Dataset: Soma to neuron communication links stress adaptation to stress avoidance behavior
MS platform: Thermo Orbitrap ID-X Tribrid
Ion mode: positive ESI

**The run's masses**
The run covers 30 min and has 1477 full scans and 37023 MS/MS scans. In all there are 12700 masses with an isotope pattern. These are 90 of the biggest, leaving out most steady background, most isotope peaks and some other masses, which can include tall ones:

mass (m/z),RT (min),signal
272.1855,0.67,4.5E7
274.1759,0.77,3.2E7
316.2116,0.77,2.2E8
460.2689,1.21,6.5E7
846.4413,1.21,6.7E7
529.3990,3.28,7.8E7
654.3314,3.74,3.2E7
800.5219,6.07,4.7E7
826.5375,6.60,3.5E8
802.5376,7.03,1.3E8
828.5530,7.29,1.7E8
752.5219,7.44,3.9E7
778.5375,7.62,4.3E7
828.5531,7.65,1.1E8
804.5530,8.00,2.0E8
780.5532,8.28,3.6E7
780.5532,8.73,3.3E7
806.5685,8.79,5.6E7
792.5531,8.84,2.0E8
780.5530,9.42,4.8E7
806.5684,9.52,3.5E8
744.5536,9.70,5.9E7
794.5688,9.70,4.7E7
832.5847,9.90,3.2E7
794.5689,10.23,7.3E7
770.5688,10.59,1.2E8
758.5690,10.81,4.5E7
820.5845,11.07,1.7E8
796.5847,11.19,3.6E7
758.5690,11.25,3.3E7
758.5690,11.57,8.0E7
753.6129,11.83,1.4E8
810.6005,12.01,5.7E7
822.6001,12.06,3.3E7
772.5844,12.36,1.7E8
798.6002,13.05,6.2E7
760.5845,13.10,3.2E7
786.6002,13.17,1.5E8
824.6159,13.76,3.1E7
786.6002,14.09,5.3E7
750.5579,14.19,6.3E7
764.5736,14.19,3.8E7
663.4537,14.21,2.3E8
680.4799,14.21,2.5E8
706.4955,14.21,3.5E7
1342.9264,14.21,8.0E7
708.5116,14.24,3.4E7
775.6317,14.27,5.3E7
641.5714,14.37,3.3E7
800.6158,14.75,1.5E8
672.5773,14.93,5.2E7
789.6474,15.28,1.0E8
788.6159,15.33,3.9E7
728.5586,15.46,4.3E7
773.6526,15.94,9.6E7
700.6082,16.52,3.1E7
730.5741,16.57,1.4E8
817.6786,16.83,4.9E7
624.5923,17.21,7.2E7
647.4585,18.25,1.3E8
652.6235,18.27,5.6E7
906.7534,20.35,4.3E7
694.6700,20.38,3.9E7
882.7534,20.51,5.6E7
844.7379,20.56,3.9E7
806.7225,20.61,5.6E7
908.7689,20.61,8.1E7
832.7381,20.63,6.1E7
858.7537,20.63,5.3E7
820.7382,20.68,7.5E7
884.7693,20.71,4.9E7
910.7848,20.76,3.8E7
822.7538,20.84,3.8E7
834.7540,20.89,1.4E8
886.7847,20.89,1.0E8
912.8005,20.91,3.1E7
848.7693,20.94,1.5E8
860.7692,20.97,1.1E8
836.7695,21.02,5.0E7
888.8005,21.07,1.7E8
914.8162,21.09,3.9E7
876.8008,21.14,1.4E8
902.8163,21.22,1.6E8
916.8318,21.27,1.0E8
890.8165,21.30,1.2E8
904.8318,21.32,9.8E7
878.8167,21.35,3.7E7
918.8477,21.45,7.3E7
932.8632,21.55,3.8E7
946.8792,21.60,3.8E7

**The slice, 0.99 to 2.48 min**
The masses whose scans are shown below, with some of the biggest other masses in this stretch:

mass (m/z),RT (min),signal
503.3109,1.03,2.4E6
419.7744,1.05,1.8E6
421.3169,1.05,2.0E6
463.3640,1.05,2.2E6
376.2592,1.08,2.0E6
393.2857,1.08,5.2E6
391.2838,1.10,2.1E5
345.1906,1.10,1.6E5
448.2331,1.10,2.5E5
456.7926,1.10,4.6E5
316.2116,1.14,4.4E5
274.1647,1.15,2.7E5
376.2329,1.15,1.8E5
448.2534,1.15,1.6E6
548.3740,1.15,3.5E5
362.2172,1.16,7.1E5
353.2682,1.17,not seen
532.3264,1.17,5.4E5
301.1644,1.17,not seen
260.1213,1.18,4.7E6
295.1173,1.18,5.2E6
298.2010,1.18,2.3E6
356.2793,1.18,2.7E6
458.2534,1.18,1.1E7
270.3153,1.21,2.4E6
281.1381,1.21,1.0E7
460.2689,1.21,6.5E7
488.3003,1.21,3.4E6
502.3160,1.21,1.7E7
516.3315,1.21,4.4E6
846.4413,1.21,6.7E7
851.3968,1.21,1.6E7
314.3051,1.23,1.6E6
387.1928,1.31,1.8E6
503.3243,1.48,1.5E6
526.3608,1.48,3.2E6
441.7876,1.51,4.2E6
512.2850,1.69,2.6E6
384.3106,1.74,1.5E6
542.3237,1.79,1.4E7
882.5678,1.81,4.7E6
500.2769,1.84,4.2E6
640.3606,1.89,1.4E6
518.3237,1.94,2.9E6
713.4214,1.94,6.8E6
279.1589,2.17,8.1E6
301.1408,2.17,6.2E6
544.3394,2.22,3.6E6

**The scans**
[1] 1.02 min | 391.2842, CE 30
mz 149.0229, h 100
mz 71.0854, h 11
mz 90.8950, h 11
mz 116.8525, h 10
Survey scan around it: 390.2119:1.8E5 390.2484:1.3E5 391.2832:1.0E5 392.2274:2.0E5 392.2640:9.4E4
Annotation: Likely formula C24H38O4 ([M+H]+, ion C24H39O4+). Likely class: Benzene and substituted derivatives.
Peak formulas, by exact mass:
- 149.0229 = C8H5O3+
- 71.0854 = C5H11+
Chance of each structure for C24H38O4 [M+H]+:
- Dioctyl Phthalate, CCCCCCCCOC(=O)c1ccccc1C(=O)OCCCCCCCC 0.10
- Diisooctyl phthalate, CC(C)CCCCCOC(=O)c1ccccc1C(=O)OCCCCCC(C)C 0.07
- 2-hexadecoxycarbonylbenzoic acid, CCCCCCCCCCCCCCCCOC(=O)c1ccccc1C(=O)O 0.06
- not listed 0.77

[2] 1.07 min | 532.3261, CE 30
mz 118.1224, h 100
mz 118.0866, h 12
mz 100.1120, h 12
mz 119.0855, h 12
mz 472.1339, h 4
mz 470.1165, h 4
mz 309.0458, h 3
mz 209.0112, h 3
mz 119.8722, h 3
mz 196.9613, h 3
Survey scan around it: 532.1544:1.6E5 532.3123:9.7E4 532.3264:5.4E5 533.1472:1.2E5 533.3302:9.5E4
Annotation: Ion formula probably C30H46NO7+. This ion alone may not settle the call.
Peak formulas, by exact mass:
- 119.0855 = C9H11+
- 118.1224 = C6H16NO+
- 118.0866 = C5H12NO2+
- 100.1120 = C6H14N+

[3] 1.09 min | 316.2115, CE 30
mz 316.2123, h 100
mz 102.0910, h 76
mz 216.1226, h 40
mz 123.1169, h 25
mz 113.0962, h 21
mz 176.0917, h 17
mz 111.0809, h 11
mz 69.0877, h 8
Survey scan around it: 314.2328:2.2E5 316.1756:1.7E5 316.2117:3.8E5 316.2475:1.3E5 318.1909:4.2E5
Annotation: Tentatively COC(=O)CCC(=O)OCCN1C(C)(C)CC(O)CC1(C)C (C16H29NO5, [M+H]+).
Peak formulas, by exact mass:
- 316.2123 = C16H30NO5+ (precursor)
- 216.1226 = C10H18NO4+ (loss of C6H12O)
- 176.0917 = C7H14NO4+ (loss of C9H16O)
- 123.1169 = C9H15+ (loss of C7H15NO5)
- 113.0962 = C7H13O+
- 111.0809 = C7H11O+
- 102.0910 = C5H12NO+
Chance of each structure for C16H29NO5 [M+H]+:
- COC(=O)CCC(=O)OCCN1C(C)(C)CC(O)CC1(C)C 0.59
- C=C(CC(=O)OC)OOCCN1C(C)(C)CC(O)CC1(C)C 0.07
- COC(=O)CCC(=O)OCCN1C(C)(C)CCC(O)C1(C)C 0.05
- not listed 0.29

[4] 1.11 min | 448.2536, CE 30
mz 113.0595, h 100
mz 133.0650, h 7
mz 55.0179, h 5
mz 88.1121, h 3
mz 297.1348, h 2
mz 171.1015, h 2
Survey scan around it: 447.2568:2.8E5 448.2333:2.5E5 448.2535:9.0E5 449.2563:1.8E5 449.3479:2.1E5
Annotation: Ion formula probably C21H38NO9+. This ion alone may not settle the call.
Peak formulas, by exact mass:
- 133.0650 = C9H9O+
- 113.0595 = C6H9O2+
- 55.0179 = C3H3O+

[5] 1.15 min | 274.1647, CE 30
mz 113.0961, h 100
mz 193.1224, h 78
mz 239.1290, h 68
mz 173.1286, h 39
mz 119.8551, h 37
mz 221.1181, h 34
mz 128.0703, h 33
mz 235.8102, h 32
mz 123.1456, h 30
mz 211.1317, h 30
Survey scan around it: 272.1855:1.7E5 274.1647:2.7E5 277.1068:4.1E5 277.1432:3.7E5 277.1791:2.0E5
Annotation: Composition C13H24NO5+; not identified further. This scan alone may not settle the call.
Peak formulas, by exact mass:
- 211.1317 = C12H19O3+ (loss of CH5NO2)
- 193.1224 = C12H17O2+
- 113.0961 = C7H13O+ (loss of C6H11NO4)

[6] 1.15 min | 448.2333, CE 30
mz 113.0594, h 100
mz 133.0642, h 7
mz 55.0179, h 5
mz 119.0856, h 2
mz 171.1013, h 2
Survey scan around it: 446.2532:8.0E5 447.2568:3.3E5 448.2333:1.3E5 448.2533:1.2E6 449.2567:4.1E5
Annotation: Ion formula probably C24H34NO7+. The spectrum may be mixed.
Peak formulas, by exact mass:
- 133.0642 = C9H9O+
- 113.0594 = C6H9O2+
- 55.0179 = C3H3O+

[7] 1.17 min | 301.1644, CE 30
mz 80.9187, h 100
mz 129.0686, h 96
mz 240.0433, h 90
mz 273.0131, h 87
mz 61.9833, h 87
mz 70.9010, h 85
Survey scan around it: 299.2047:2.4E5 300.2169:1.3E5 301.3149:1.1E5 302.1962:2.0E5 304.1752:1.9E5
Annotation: Ion formula probably C15H25O6+. This ion alone may not settle the call. Much of the strong signal is not assigned to this ion.

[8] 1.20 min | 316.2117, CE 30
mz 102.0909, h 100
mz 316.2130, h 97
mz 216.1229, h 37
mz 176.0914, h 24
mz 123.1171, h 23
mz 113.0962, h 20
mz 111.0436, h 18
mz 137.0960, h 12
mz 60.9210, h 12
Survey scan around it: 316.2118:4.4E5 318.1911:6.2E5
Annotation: [M+H]+ of C16H29NO5; a weak lead is COC(=O)CCC(=O)OCCN1C(C)(C)CC(O)CC1(C)C or something close to it.
Peak formulas, by exact mass:
- 316.2130 = C16H30NO5+ (precursor)
- 216.1229 = C10H18NO4+ (loss of C6H12O)
- 176.0914 = C7H14NO4+ (loss of C9H16O)
- 137.0960 = C9H13O+ (loss of C7H17NO4)
- 123.1171 = C9H15+ (loss of C7H15NO5)
- 113.0962 = C7H13O+
- 111.0436 = C6H7O2+
- 102.0909 = C5H12NO+
Chance of each structure for C16H29NO5 [M+H]+:
- COC(=O)CCC(=O)OCCN1C(C)(C)CC(O)CC1(C)C 0.33
- C=C(CC(=O)OC)OOCCN1C(C)(C)CC(O)CC1(C)C 0.13
- CC1(C)CC(O)CC(C)(C)N1CCOC(=O)CCCC(=O)O (in silico) 0.04
- not listed 0.50

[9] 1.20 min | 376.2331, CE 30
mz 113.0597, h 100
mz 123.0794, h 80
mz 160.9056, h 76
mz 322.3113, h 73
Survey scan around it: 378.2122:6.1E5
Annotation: Ion formula probably C18H34NO7+.
Peak formulas, by exact mass:
- 123.0794 = C8H11O+
- 113.0597 = C6H9O2+

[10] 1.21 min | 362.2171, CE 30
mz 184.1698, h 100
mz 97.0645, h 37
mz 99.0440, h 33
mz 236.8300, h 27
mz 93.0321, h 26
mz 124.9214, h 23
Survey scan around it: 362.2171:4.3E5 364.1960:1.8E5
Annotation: Ion formula probably C17H32NO7+. This scan alone may not settle the call.
Peak formulas, by exact mass:
- 184.1698 = C11H22NO+ (loss of C6H10O6)
- 99.0440 = C5H7O2+
- 97.0645 = C6H9O+

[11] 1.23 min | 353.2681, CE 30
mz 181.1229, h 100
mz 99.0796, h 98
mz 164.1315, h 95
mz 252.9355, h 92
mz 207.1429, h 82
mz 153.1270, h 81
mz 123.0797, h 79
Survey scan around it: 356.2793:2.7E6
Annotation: Ion formula probably C21H37O4+. This scan alone may not settle the call.
Peak formulas, by exact mass:
- 181.1229 = C11H17O2+ (loss of C10H20O2)
- 153.1270 = C10H17O+
- 123.0797 = C8H11O+
- 99.0796 = C6H11O+

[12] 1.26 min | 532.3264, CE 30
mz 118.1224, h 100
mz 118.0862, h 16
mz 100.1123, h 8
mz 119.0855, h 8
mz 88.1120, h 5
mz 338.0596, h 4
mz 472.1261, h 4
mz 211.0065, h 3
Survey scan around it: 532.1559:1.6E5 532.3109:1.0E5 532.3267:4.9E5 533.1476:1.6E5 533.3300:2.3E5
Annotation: Ion formula probably C30H46NO7+. This ion alone may not settle the call.
Peak formulas, by exact mass:
- 119.0855 = C9H11+
- 118.1224 = C6H16NO+
- 118.0862 = C5H12NO2+
- 100.1123 = C6H14N+
- 88.1120 = C5H14N+

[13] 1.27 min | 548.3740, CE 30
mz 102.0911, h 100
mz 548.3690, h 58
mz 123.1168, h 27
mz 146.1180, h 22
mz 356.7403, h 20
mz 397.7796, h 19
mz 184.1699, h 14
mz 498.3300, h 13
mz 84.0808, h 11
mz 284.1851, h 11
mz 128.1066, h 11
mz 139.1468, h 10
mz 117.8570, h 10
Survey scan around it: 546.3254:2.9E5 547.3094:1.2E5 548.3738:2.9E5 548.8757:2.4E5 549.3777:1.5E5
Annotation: Small ions: 128.1066 C7H14NO+, 123.1168 C9H15+, 102.0911 C5H12NO+, 84.0808 C5H10N+. Candidate ion formulas, none certain: C35H50NO4+, score 0.29.

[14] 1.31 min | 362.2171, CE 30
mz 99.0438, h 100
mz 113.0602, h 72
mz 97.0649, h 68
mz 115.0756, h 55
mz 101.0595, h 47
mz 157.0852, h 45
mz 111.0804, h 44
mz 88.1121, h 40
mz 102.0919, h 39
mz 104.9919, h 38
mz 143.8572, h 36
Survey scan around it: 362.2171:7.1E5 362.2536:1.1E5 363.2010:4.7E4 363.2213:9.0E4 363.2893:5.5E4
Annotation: Composition C17H32NO7+; not identified further.
Peak formulas, by exact mass:
- 157.0852 = C8H13O3+
- 115.0756 = C6H11O2+
- 113.0602 = C6H9O2+
- 111.0804 = C7H11O+
- 101.0595 = C5H9O2+
- 99.0438 = C5H7O2+
- 97.0649 = C6H9O+

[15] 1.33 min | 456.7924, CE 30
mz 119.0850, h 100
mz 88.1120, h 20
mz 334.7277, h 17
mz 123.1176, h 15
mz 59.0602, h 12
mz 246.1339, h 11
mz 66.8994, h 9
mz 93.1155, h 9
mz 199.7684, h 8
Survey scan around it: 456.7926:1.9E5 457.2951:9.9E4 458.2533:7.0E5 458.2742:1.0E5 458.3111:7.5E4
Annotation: Small ions: 119.0850 C9H11+, 88.1120 C5H14N+, 59.0602 C2H7N2+. The spectrum may be mixed.

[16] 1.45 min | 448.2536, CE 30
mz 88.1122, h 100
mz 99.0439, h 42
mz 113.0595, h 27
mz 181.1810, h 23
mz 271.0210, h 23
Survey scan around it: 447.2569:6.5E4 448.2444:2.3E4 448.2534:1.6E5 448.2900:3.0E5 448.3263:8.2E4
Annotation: Ion formula probably C21H38NO9+. This ion alone may not settle the call. The spectrum may be mixed.
Peak formulas, by exact mass:
- 113.0595 = C6H9O2+
- 99.0439 = C5H7O2+
- 88.1122 = C5H14N+

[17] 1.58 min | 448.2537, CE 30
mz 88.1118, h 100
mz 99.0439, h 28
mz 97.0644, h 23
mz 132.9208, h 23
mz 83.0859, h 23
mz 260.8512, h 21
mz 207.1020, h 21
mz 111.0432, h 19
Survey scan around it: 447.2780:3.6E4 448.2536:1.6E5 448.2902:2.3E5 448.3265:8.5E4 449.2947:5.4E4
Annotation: Ion formula probably C21H38NO9+. This ion alone may not settle the call. The spectrum may be mixed.
Peak formulas, by exact mass:
- 207.1020 = C12H15O3+
- 111.0432 = C6H7O2+
- 99.0439 = C5H7O2+
- 97.0644 = C6H9O+
- 88.1118 = C5H14N+
- 83.0859 = C6H11+

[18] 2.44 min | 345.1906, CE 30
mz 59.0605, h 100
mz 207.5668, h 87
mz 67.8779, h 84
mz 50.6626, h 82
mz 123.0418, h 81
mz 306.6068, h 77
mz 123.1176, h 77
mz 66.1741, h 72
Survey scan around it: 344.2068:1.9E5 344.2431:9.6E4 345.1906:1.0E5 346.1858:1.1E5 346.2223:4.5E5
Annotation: Ion formula probably C17H29O7+. This ion alone may not settle the call. Much of the strong signal is not assigned to this ion. The spectrum may be mixed.

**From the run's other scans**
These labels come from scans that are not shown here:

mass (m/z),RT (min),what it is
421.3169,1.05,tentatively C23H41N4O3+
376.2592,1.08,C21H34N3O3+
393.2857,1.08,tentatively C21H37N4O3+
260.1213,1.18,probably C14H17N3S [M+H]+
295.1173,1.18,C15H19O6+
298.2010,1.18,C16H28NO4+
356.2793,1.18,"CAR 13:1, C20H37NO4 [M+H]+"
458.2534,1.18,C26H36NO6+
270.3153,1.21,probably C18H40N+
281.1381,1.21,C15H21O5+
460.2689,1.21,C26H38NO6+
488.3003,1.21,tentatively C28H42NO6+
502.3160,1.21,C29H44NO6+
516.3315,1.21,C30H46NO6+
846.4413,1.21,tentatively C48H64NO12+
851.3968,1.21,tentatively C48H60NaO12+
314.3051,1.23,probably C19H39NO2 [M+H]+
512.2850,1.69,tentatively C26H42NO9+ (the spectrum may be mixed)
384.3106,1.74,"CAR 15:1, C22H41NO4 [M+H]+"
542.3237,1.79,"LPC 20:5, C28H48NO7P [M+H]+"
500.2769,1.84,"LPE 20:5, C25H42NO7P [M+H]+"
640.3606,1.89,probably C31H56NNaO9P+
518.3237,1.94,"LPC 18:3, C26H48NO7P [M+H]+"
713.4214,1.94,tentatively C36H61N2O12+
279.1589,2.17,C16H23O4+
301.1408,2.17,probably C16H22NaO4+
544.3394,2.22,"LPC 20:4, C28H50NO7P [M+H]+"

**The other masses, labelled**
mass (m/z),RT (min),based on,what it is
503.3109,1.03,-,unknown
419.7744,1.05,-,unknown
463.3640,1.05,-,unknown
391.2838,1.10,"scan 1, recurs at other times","probably C24H38O4 [M+H]+ (perhaps background, or a peak's tail)"
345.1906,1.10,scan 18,tentatively C17H29O7+ (the spectrum may be mixed)
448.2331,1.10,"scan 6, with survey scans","probably an isotope peak of 446.2377, and not the ion that its scan alone suggests"
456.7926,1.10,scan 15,unknown
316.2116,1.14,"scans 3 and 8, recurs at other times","tentatively COC(=O)CCC(=O)OCCN1C(C)(C)CC(O)CC1(C)C, C16H29NO5 [M+H]+, usually a lab contaminant (perhaps background, or a peak's tail)"
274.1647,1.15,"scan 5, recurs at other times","probably C13H24NO5+ (perhaps background, or a peak's tail)"
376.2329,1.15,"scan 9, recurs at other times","tentatively C18H34NO7+ (perhaps background, or a peak's tail)"
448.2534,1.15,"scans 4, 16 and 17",tentatively C21H38NO9+
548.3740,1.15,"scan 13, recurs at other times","unknown (perhaps background, or a peak's tail)"
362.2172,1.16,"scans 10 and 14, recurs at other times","tentatively C17H32NO7+ (perhaps background, or a peak's tail)"
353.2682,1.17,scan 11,"tentatively C21H37O4+ (not in the survey scan, so doubtful)"
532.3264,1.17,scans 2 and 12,tentatively C30H46NO7+
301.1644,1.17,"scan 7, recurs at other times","tentatively C15H25O6+ (the spectrum may be mixed) (not in the survey scan, so doubtful) (perhaps background, or a peak's tail)"
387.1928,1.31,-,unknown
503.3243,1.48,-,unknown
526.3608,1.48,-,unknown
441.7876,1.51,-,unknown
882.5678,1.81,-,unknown